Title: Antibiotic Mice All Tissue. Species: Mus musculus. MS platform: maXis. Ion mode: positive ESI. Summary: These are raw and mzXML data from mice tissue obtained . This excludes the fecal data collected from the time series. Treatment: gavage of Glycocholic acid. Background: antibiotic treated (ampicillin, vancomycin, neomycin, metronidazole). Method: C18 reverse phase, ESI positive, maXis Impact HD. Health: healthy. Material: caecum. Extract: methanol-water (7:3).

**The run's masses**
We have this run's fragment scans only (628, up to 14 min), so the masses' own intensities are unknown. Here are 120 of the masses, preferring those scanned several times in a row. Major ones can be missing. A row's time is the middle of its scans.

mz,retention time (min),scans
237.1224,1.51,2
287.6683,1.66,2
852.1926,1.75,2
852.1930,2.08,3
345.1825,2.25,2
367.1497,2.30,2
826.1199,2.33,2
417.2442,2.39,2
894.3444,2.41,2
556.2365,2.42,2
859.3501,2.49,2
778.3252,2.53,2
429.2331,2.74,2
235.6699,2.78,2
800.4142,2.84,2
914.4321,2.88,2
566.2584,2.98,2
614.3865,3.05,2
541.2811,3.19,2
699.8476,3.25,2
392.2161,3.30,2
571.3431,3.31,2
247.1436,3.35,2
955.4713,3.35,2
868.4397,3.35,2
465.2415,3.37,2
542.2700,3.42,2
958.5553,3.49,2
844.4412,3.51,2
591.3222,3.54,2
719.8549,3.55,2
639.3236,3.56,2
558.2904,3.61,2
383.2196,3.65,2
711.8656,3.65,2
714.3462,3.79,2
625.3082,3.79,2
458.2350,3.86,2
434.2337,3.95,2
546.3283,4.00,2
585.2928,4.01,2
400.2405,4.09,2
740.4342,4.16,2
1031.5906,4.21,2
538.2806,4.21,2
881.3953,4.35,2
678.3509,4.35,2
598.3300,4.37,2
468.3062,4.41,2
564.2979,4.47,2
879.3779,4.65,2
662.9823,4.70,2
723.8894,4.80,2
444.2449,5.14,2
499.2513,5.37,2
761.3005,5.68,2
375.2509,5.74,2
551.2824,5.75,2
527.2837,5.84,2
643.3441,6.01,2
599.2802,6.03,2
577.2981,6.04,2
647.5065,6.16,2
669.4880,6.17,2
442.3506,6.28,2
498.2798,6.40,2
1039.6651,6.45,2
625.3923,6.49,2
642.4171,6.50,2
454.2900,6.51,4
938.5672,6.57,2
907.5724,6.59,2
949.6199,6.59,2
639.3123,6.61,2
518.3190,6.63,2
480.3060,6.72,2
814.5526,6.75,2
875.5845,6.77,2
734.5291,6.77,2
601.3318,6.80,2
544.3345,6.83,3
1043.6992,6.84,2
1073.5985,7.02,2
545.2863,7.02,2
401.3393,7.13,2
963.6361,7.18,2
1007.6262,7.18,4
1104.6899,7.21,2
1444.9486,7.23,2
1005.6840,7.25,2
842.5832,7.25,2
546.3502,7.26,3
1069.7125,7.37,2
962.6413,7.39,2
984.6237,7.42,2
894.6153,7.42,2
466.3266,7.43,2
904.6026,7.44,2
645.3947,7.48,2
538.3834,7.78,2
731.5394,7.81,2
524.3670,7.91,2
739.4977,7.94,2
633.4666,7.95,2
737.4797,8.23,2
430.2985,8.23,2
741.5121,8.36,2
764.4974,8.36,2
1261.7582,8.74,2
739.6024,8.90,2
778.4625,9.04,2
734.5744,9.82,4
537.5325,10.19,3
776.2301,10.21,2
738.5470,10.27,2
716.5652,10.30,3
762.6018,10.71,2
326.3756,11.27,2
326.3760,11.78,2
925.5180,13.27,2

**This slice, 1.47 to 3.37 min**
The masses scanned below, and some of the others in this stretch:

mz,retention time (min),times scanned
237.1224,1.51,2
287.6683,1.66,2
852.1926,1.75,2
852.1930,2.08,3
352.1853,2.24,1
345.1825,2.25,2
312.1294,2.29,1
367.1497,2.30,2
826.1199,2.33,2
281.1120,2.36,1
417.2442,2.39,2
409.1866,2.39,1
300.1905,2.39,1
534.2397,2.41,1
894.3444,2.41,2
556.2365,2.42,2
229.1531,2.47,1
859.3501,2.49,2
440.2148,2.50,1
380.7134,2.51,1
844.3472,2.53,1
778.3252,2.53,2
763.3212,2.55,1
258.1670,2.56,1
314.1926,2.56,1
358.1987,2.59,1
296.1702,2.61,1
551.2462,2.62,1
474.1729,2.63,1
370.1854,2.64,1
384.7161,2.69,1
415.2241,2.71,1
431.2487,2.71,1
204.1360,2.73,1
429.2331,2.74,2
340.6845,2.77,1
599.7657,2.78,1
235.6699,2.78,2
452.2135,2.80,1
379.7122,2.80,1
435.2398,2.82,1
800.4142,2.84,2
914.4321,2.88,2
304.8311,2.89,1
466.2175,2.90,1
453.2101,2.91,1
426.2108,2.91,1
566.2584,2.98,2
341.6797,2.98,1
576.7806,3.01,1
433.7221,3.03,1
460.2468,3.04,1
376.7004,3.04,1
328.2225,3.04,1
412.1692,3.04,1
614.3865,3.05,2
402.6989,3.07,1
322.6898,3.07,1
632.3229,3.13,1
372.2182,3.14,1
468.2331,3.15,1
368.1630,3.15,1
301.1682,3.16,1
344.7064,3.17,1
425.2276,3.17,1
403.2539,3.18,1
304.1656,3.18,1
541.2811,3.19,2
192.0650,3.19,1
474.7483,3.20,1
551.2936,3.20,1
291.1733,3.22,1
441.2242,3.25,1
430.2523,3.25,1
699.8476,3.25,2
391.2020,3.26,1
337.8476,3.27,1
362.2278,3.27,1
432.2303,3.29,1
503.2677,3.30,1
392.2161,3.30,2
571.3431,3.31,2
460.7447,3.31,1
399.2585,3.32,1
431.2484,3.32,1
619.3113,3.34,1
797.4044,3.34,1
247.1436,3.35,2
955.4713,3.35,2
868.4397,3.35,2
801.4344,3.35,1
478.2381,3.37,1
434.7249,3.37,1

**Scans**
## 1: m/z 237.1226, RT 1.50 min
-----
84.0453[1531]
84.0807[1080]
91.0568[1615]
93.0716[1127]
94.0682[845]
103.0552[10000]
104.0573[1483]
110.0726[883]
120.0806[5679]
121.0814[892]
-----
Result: C12H17N2O3+; most likely C12H16N2O3 as [M+H]+. No structure assigned.

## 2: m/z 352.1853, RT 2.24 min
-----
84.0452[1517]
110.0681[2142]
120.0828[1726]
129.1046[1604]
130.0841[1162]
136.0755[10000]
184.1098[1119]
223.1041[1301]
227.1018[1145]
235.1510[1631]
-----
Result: C17H26N3O5+; most likely C17H25N3O5 as [M+H]+. No structure assigned. A better scan would help confirm this.
Candidates for C17H25N3O5 [M+H]+, with the chance of each:
25% Tyr-Val-Ala, CC(NC(=O)C(NC(=O)C(N)Cc1ccc(O)cc1)C(C)C)C(=O)O
13% Tyr-Ala-Val, CC(NC(=O)C(N)Cc1ccc(O)cc1)C(=O)NC(C(=O)O)C(C)C
3% Val-Tyr-Ala, CC(NC(=O)C(Cc1ccc(O)cc1)NC(=O)C(N)C(C)C)C(=O)O
3% Ala-Tyr-Val, CC(N)C(=O)NC(Cc1ccc(O)cc1)C(=O)NC(C(=O)O)C(C)C
56% something else
Assigned peaks:
227.1018 = C10H15N2O4+ loss of C7H11NO
136.0755 = C8H10NO+

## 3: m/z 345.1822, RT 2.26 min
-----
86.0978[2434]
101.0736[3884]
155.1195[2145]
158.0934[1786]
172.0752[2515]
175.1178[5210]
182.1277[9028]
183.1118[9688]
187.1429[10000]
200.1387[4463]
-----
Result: Not annotated.

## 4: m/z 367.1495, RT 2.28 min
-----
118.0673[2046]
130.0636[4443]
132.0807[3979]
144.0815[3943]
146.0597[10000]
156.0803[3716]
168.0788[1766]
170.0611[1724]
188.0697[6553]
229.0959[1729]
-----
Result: Likely 1-beta-D-Glucopyranosyl-L-tryptophan, NC(Cc1cn(C2OC(CO)C(O)C(O)C2O)c2ccccc12)C(=O)O or a close isomer (C17H22N2O7, [M+H]+). Class: Nucleoside and nucleotide analogues.
Candidates for C17H22N2O7 [M+H]+, with the chance of each:
33% 1-beta-D-Glucopyranosyl-L-tryptophan, NC(Cc1cn(C2OC(CO)C(O)C(O)C2O)c2ccccc12)C(=O)O
25% Tryptophan 2-C-mannoside, NC(Cc1c(C2OC(CO)C(O)C(O)C2O)[nH]c2ccccc12)C(=O)O
5% NC(Cc1c[nH]c2ccccc12)C(=O)OC1C(O)OC(CO)C(O)C1O
3% O=C(O)C(Cc1c[nH]c2ccccc12)NC1OC(CO)C(O)C(O)C1O
34% something else
Assigned peaks:
229.0959 = C13H13N2O2+ loss of C4H10O5
188.0697 = C11H10NO2+ loss of C6H13NO5
156.0803 = C11H10N+
146.0597 = C9H8NO+
132.0807 = C9H10N+

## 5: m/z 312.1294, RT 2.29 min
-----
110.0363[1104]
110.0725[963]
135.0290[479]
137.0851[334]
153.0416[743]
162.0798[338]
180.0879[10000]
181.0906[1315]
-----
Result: Likely N2,N2-Dimethylguanosine, CN(C)c1nc2c(ncn2C2OC(CO)C(O)C2O)c(=O)[nH]1 (C12H17N5O5, [M+H]+). Class: Purine nucleosides.
Candidates for C12H17N5O5 [M+H]+, with the chance of each:
83% N2,N2-Dimethylguanosine, CN(C)c1nc2c(ncn2C2OC(CO)C(O)C2O)c(=O)[nH]1
17% something else
Assigned peaks:
180.0879 = C7H10N5O+ (*n1cnc2c(=O)[nH]c(N(C)C)nc21)
110.0363 = C6H6O2+•

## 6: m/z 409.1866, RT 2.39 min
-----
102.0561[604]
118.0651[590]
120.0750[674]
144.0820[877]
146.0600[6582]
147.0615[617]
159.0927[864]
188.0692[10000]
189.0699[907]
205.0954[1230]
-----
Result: Best ion formula, uncertain: C22H25N4O4+. A better scan would help confirm this.
Assigned peaks:
146.0600 = C9H8NO+
118.0651 = C8H8N+

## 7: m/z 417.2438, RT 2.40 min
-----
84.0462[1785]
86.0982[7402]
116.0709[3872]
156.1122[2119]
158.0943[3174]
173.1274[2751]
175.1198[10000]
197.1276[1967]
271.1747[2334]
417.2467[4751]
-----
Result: C17H33N6O6+; most likely C17H32N6O6 as [M+H]+. No structure assigned. Class: Polypeptides.
Assigned peaks:
417.2467 = precursor
271.1747 = C12H23N4O3+ loss of C5H10N2O3
197.1276 = C10H17N2O2+
173.1274 = C8H17N2O2+
156.1122 = C7H14N3O+
116.0709 = C5H10NO2+

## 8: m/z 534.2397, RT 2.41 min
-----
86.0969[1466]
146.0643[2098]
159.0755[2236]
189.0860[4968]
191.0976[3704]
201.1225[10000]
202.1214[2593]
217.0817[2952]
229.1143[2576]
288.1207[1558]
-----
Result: Fragments with one fitting formula: 159.0755 C6H11N2O3+.

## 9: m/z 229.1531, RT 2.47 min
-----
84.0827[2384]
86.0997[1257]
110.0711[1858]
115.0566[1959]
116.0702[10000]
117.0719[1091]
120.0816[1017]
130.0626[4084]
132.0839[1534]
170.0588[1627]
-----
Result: C11H21N2O3+; most likely C11H20N2O3 as [M+H]+. No structure assigned. Class: Carboxylic acids and derivatives.
Assigned peaks:
116.0702 = C5H10NO2+ loss of C6H11NO

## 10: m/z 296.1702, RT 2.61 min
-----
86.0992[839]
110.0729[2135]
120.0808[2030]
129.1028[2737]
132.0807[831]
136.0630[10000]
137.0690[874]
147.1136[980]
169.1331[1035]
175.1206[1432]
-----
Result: Formula candidates: C13H22N5O3+, score 0.23. Fragments with one fitting formula: 169.1331 C9H17N2O+.

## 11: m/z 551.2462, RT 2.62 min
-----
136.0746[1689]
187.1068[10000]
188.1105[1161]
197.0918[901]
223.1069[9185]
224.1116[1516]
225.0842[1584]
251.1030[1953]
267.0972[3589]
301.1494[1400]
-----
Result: C24H35N6O9+; most likely C24H34N6O9 as [M+H]+. No structure assigned. Class: Polypeptides.
Candidates for C24H34N6O9 [M+H]+, with the chance of each:
22% CC(NC(=O)C1CCCN1C(=O)C(CC(N)=O)NC(=O)C(Cc1ccc(O)cc1)NC(=O)C(N)CO)C(=O)O (in silico)
78% something else
Assigned peaks:
223.1069 = C11H15N2O3+
197.0918 = C9H13N2O3+
187.1068 = C8H15N2O3+
136.0746 = C8H10NO+

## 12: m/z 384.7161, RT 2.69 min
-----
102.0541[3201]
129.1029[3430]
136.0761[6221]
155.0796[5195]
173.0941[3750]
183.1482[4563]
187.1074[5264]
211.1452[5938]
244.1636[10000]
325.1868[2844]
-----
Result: Fragments with one fitting formula: 102.0541 C4H8NO2+.

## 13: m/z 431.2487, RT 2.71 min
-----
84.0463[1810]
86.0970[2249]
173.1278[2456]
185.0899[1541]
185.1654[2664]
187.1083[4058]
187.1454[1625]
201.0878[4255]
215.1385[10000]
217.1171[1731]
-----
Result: Fragments with one fitting formula: 173.1278 C8H17N2O2+.

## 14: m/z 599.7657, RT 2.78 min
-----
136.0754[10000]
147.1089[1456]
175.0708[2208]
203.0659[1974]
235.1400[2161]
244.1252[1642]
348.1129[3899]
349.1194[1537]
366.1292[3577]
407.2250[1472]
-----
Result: Fragments with one fitting formula: 136.0754 C8H10NO+.

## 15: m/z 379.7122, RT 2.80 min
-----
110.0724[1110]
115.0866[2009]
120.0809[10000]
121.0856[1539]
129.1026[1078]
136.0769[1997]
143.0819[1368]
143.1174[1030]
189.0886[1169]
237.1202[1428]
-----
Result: Fragments with one fitting formula: 143.1174 C7H15N2O+, 129.1026 C6H13N2O+, 115.0866 C5H11N2O+.

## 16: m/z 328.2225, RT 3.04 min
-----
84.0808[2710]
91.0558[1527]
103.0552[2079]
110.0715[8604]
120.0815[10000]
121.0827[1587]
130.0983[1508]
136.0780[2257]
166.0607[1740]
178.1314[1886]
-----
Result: Best ion formula, uncertain: C16H30N3O4+. A better scan would help confirm this.

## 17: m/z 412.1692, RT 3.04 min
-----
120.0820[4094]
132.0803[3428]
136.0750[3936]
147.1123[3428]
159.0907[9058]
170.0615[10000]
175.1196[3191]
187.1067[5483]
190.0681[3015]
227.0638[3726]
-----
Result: Fragments with one fitting formula: 159.0907 C10H11N2+, 147.1123 C6H15N2O2+, 132.0803 C9H10N+.

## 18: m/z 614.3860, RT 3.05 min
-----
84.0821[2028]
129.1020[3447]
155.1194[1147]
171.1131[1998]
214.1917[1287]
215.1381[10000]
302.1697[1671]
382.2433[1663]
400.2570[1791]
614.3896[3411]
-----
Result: Best ion formula, uncertain: C28H52N7O8+.
Assigned peaks:
614.3896 = precursor
400.2570 = C20H36N2O6+•
302.1697 = C13H24N3O5+
215.1381 = C10H19N2O3+
214.1917 = C11H24N3O+
171.1131 = C8H15N2O2+
129.1020 = C6H13N2O+

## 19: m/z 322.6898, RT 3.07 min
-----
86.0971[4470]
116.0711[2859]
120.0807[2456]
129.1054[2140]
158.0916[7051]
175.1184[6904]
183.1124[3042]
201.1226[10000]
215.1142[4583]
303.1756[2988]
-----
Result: Not annotated.

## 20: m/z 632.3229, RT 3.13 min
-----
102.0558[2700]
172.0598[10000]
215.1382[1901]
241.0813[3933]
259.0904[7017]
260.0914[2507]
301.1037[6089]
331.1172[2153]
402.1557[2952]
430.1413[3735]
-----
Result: No annotation.

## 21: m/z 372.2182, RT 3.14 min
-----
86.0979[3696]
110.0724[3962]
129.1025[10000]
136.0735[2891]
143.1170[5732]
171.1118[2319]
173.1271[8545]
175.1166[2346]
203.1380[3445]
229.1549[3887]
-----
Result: Fragments with one fitting formula: 129.1025 C6H13N2O+.

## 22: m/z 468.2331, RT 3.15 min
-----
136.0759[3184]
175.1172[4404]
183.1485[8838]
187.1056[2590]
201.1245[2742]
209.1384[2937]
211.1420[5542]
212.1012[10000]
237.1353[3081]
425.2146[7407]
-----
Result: Fragments with one fitting formula: 136.0759 C8H10NO+.

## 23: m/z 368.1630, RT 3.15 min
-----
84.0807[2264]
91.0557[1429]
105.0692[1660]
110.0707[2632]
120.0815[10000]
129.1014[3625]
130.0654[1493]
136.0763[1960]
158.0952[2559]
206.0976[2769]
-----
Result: Best ion formula, uncertain: C17H26N3O4S+. A better scan would help confirm this.
Assigned peaks:
158.0952 = C11H12N+
136.0763 = C8H10NO+
130.0654 = C9H8N+
129.1014 = C6H13N2O+
110.0707 = C5H8N3+
105.0692 = C8H9+
84.0807 = C5H10N+

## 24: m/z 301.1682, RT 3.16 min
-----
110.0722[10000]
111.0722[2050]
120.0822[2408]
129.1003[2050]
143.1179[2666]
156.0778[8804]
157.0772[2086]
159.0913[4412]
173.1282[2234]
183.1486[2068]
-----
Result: Fragments with one fitting formula: 173.1282 C8H17N2O2+, 159.0913 C10H11N2+, 143.1179 C7H15N2O+.

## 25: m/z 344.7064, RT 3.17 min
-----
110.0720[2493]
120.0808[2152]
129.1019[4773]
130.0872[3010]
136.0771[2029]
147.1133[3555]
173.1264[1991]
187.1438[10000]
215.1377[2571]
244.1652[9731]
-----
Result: Fragments with one fitting formula: 129.1019 C6H13N2O+.

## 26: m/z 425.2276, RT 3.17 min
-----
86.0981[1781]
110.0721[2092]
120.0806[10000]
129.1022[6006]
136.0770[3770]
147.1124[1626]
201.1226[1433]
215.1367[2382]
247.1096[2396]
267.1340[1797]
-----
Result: Fragments with one fitting formula: 147.1124 C6H15N2O2+, 129.1022 C6H13N2O+.

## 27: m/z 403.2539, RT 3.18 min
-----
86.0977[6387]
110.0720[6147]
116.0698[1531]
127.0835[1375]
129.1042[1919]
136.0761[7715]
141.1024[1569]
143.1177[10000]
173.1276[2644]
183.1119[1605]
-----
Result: C18H35N4O6+; most likely C18H34N4O6 as [M+H]+. No structure assigned. A better scan would help confirm this.
Assigned peaks:
183.1119 = C9H15N2O2+
173.1276 = C8H17N2O2+
143.1177 = C7H15N2O+
141.1024 = C7H13N2O+
136.0761 = C8H10NO+
116.0698 = C5H10NO2+

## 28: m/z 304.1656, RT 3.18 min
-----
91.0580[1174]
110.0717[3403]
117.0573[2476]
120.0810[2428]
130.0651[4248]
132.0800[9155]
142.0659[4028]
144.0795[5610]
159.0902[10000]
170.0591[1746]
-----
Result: Ion formula C16H22N3O3+; adduct and structure open. Class: Carboxylic acids and derivatives.
Assigned peaks:
170.0591 = C11H8NO+ loss of C5H14N2O2
144.0795 = C10H10N+ loss of C6H12N2O3
132.0800 = C9H10N+ loss of C7H12N2O3
130.0651 = C9H8N+ loss of C7H14N2O3
117.0573 = C8H7N+•
110.0717 = C5H8N3+ loss of C11H14O3

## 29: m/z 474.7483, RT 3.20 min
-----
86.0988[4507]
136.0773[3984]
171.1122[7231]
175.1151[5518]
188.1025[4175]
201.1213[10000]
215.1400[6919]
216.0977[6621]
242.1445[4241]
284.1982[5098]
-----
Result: Fragments with one fitting formula: 171.1122 C8H15N2O2+.

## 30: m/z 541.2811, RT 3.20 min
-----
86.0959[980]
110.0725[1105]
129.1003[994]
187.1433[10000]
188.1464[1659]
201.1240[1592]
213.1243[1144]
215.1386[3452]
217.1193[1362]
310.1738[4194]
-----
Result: Fragments with one fitting formula: 86.0959 C5H12N+.

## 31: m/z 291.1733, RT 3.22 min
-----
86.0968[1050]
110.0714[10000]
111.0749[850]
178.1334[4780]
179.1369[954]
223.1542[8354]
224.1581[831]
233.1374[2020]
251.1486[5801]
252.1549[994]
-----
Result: Fragments with one fitting formula: 86.0968 C5H12N+.

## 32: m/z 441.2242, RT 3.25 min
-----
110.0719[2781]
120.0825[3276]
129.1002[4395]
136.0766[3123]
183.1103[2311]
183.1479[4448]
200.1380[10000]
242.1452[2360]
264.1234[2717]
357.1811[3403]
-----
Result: No annotation.

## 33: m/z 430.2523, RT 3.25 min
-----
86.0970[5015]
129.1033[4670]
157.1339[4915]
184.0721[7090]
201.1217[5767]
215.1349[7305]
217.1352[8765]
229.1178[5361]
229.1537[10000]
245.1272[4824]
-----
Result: No annotation.

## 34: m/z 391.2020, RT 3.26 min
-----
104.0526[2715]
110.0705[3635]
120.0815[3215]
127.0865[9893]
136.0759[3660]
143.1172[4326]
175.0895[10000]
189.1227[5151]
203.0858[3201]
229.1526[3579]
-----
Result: Fragments with one fitting formula: 136.0759 C8H10NO+, 127.0865 C6H11N2O+, 110.0705 C5H8N3+.

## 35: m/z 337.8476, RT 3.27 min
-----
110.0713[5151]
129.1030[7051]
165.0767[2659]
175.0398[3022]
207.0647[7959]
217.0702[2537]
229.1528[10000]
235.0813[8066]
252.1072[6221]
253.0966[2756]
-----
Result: No confident match or formula.

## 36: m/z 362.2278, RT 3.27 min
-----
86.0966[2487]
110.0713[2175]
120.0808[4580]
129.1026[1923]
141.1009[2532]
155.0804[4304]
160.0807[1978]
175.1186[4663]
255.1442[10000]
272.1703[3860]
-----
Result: Fragments with one fitting formula: 129.1026 C6H13N2O+, 86.0966 C5H12N+.

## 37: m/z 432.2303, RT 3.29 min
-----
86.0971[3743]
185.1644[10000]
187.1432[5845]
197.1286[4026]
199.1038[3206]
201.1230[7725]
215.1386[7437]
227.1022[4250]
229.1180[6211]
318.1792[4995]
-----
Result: No confident match or formula.

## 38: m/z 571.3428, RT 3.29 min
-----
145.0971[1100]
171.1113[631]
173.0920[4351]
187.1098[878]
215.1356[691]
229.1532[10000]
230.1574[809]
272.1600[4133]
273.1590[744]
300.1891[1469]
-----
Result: Fragments with one fitting formula: 173.0920 C7H13N2O3+, 145.0971 C6H13N2O2+.

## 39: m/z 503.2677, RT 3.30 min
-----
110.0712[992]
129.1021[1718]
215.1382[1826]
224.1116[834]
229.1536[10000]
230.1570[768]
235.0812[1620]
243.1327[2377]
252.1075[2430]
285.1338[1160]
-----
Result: C22H39N4O9+; most likely C22H38N4O9 as [M+H]+. No structure assigned. A better scan would help confirm this.
Candidates for C22H38N4O9 [M+H]+, with the chance of each:
24% CC(C)CC(N)C(=O)NC(CCC(=O)O)C(=O)NC(CCC(=O)O)C(=O)NC(CC(C)C)C(=O)O
76% something else
Assigned peaks:
252.1075 = C9H18NO7+
243.1327 = C11H19N2O4+
229.1536 = C11H21N2O3+
224.1116 = C8H18NO6+
215.1382 = C10H19N2O3+
129.1021 = C6H13N2O+
110.0712 = C5H8N3+

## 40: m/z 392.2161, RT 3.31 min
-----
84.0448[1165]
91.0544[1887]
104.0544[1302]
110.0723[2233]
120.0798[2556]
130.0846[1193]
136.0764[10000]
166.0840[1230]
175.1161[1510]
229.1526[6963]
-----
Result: C20H30N3O5+; most likely C20H29N3O5 as [M+H]+. No structure assigned.

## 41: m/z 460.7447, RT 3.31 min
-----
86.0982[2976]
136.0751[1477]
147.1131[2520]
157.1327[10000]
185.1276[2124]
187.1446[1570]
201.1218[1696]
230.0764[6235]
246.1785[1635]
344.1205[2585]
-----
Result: Fragments with one fitting formula: 136.0751 C8H10NO+.

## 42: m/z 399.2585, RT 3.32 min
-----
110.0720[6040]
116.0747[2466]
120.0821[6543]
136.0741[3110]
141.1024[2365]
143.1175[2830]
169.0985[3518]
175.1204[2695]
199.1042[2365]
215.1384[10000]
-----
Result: C19H35N4O5+; most likely C19H34N4O5 as [M+H]+. No structure assigned. A better scan would help confirm this.
Assigned peaks:
215.1384 = C10H19N2O3+ loss of C9H16N2O2
199.1042 = C4H15N4O5+
143.1175 = C7H15N2O+
141.1024 = C7H13N2O+
136.0741 = C6H8N4+•

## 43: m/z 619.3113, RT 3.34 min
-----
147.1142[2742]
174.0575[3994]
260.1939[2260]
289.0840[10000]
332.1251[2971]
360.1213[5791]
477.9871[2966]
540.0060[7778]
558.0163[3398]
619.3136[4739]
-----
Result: C26H47N6O9S+; most likely C26H46N6O9S as [M+H]+. No structure assigned. Class: Polypeptides.
Assigned peaks:
619.3136 = precursor
360.1213 = C14H22N3O6S+
174.0575 = C7H12NO2S+

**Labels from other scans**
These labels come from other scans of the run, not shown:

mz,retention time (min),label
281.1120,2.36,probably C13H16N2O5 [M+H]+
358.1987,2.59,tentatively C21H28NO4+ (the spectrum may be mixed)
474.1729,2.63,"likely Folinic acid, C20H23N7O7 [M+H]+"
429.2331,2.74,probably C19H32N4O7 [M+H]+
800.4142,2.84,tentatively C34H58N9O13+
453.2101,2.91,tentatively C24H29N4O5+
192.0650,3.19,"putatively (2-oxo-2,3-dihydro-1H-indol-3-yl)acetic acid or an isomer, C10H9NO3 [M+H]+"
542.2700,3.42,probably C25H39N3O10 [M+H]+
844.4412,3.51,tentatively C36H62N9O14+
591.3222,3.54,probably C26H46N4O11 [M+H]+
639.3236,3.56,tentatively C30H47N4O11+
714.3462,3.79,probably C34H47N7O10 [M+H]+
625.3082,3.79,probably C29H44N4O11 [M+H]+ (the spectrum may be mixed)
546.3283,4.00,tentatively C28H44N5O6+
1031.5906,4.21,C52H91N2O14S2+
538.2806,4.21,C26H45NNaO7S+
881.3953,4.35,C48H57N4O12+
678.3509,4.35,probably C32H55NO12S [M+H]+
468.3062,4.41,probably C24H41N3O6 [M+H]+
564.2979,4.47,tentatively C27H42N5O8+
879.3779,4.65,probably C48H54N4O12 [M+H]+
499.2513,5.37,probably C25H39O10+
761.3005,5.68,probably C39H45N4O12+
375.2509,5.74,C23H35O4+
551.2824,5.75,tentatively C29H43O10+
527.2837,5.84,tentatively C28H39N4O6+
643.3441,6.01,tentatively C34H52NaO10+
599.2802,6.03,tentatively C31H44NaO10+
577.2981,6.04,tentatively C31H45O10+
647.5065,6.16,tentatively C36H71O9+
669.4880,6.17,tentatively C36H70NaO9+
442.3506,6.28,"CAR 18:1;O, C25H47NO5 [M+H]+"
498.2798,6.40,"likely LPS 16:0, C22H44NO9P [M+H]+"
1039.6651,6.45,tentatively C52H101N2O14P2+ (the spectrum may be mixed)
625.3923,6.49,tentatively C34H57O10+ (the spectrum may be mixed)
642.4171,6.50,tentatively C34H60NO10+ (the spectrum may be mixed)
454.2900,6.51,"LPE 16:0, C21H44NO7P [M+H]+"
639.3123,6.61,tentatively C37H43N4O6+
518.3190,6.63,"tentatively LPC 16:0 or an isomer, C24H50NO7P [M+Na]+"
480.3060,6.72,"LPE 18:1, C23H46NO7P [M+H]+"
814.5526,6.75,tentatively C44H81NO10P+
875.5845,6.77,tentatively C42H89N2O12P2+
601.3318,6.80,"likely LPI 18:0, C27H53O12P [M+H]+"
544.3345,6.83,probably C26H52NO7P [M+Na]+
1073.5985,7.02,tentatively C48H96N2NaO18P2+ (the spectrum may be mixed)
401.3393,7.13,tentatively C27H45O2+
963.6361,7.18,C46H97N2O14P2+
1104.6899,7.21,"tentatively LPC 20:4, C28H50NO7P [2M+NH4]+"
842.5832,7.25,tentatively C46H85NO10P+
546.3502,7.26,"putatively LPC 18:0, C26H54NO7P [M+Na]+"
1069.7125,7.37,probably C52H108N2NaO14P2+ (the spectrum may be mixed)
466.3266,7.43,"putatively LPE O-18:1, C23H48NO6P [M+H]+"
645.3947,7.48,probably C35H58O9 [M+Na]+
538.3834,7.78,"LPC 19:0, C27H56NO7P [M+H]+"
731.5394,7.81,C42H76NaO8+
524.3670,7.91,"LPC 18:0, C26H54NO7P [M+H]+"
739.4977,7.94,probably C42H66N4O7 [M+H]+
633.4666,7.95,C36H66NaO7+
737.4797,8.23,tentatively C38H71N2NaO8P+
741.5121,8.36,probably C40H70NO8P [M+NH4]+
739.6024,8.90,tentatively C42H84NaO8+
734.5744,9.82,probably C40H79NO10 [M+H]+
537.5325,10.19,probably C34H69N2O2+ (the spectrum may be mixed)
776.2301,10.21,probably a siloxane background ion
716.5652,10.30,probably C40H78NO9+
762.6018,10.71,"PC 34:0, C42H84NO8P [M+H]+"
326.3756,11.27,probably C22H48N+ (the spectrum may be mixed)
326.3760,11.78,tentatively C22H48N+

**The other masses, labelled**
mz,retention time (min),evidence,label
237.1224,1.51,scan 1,probably C12H16N2O3 [M+H]+
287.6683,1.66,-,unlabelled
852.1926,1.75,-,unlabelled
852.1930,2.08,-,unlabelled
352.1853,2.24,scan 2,probably C17H25N3O5 [M+H]+
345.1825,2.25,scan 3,unlabelled
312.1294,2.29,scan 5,"likely N2,N2-Dimethylguanosine, C12H17N5O5 [M+H]+"
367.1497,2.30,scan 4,"likely 1-beta-D-Glucopyranosyl-L-tryptophan or an isomer, C17H22N2O7 [M+H]+"
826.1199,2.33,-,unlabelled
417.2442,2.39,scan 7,probably C17H32N6O6 [M+H]+
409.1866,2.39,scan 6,tentatively C22H25N4O4+
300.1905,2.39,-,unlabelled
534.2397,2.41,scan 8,unlabelled
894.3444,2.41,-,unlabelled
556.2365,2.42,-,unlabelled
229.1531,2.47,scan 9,probably C11H20N2O3 [M+H]+
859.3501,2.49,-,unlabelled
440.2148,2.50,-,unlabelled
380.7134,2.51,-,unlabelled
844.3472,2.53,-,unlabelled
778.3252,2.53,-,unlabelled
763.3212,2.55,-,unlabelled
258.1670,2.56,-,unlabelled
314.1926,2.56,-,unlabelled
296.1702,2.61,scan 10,unlabelled
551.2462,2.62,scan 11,probably C24H34N6O9 [M+H]+
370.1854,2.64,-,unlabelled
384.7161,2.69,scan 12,unlabelled
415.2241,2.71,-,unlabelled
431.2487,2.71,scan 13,unlabelled
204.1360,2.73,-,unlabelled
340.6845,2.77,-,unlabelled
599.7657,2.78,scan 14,unlabelled
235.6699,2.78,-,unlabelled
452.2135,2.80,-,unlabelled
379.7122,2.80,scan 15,unlabelled
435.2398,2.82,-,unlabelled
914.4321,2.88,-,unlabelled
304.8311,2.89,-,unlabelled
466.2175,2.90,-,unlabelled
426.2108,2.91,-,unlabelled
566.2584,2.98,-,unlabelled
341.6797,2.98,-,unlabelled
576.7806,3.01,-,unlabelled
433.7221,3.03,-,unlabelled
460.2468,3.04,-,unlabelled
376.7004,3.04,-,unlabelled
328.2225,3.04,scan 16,tentatively C16H30N3O4+
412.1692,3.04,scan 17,unlabelled
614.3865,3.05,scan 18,tentatively C28H52N7O8+
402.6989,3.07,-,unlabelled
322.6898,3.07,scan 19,unlabelled
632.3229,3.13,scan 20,unlabelled
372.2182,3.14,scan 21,unlabelled
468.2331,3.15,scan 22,unlabelled
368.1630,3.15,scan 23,tentatively C17H26N3O4S+
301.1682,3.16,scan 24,unlabelled
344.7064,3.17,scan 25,unlabelled
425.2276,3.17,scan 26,unlabelled
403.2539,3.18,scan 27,probably C18H34N4O6 [M+H]+
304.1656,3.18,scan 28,C16H22N3O3+
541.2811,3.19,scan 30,unlabelled
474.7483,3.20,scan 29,unlabelled
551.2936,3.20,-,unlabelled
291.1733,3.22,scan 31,unlabelled
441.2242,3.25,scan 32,unlabelled
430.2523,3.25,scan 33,unlabelled
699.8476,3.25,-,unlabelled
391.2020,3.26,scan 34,unlabelled
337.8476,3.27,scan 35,unlabelled
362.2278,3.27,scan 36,unlabelled
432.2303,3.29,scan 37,unlabelled
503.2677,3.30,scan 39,probably C22H38N4O9 [M+H]+
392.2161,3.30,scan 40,probably C20H29N3O5 [M+H]+
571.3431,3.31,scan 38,unlabelled
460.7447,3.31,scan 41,unlabelled
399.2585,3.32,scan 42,probably C19H34N4O5 [M+H]+
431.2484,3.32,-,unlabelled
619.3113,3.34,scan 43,probably C26H46N6O9S [M+H]+
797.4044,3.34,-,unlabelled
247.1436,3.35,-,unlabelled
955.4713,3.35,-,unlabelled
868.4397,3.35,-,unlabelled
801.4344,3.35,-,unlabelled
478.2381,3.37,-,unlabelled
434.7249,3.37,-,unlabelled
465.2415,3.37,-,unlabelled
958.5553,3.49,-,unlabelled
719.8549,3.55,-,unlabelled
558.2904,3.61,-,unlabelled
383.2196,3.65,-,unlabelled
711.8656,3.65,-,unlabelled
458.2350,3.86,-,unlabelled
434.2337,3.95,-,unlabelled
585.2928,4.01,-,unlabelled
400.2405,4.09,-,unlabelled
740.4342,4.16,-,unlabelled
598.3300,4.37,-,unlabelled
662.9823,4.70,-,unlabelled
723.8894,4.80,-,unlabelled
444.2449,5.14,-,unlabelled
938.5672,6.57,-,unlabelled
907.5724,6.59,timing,probably [2M+H]+ of the molecule that gives 454.2900 (LPE 16:0)
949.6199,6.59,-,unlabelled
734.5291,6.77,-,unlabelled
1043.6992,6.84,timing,probably [2M+H]+ of the molecule that gives 544.3345 (C26H52NO7P)
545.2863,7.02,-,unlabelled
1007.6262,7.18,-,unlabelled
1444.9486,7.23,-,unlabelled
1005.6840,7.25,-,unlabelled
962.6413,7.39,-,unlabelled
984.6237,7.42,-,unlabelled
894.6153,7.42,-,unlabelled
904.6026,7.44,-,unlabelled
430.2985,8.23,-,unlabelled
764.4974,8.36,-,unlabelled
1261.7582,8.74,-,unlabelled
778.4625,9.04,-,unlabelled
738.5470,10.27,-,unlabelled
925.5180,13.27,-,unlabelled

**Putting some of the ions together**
- At 6.51 min, 2 masses probably come from one molecule, LPE 16:0 (C21H44NO7P): 454.2900 [M+H]+ and 907.5724 [2M+H]+.
- At 6.83 min, 2 masses probably come from one molecule, C26H52NO7P: 544.3345 [M+Na]+ and 1043.6992 [2M+H]+.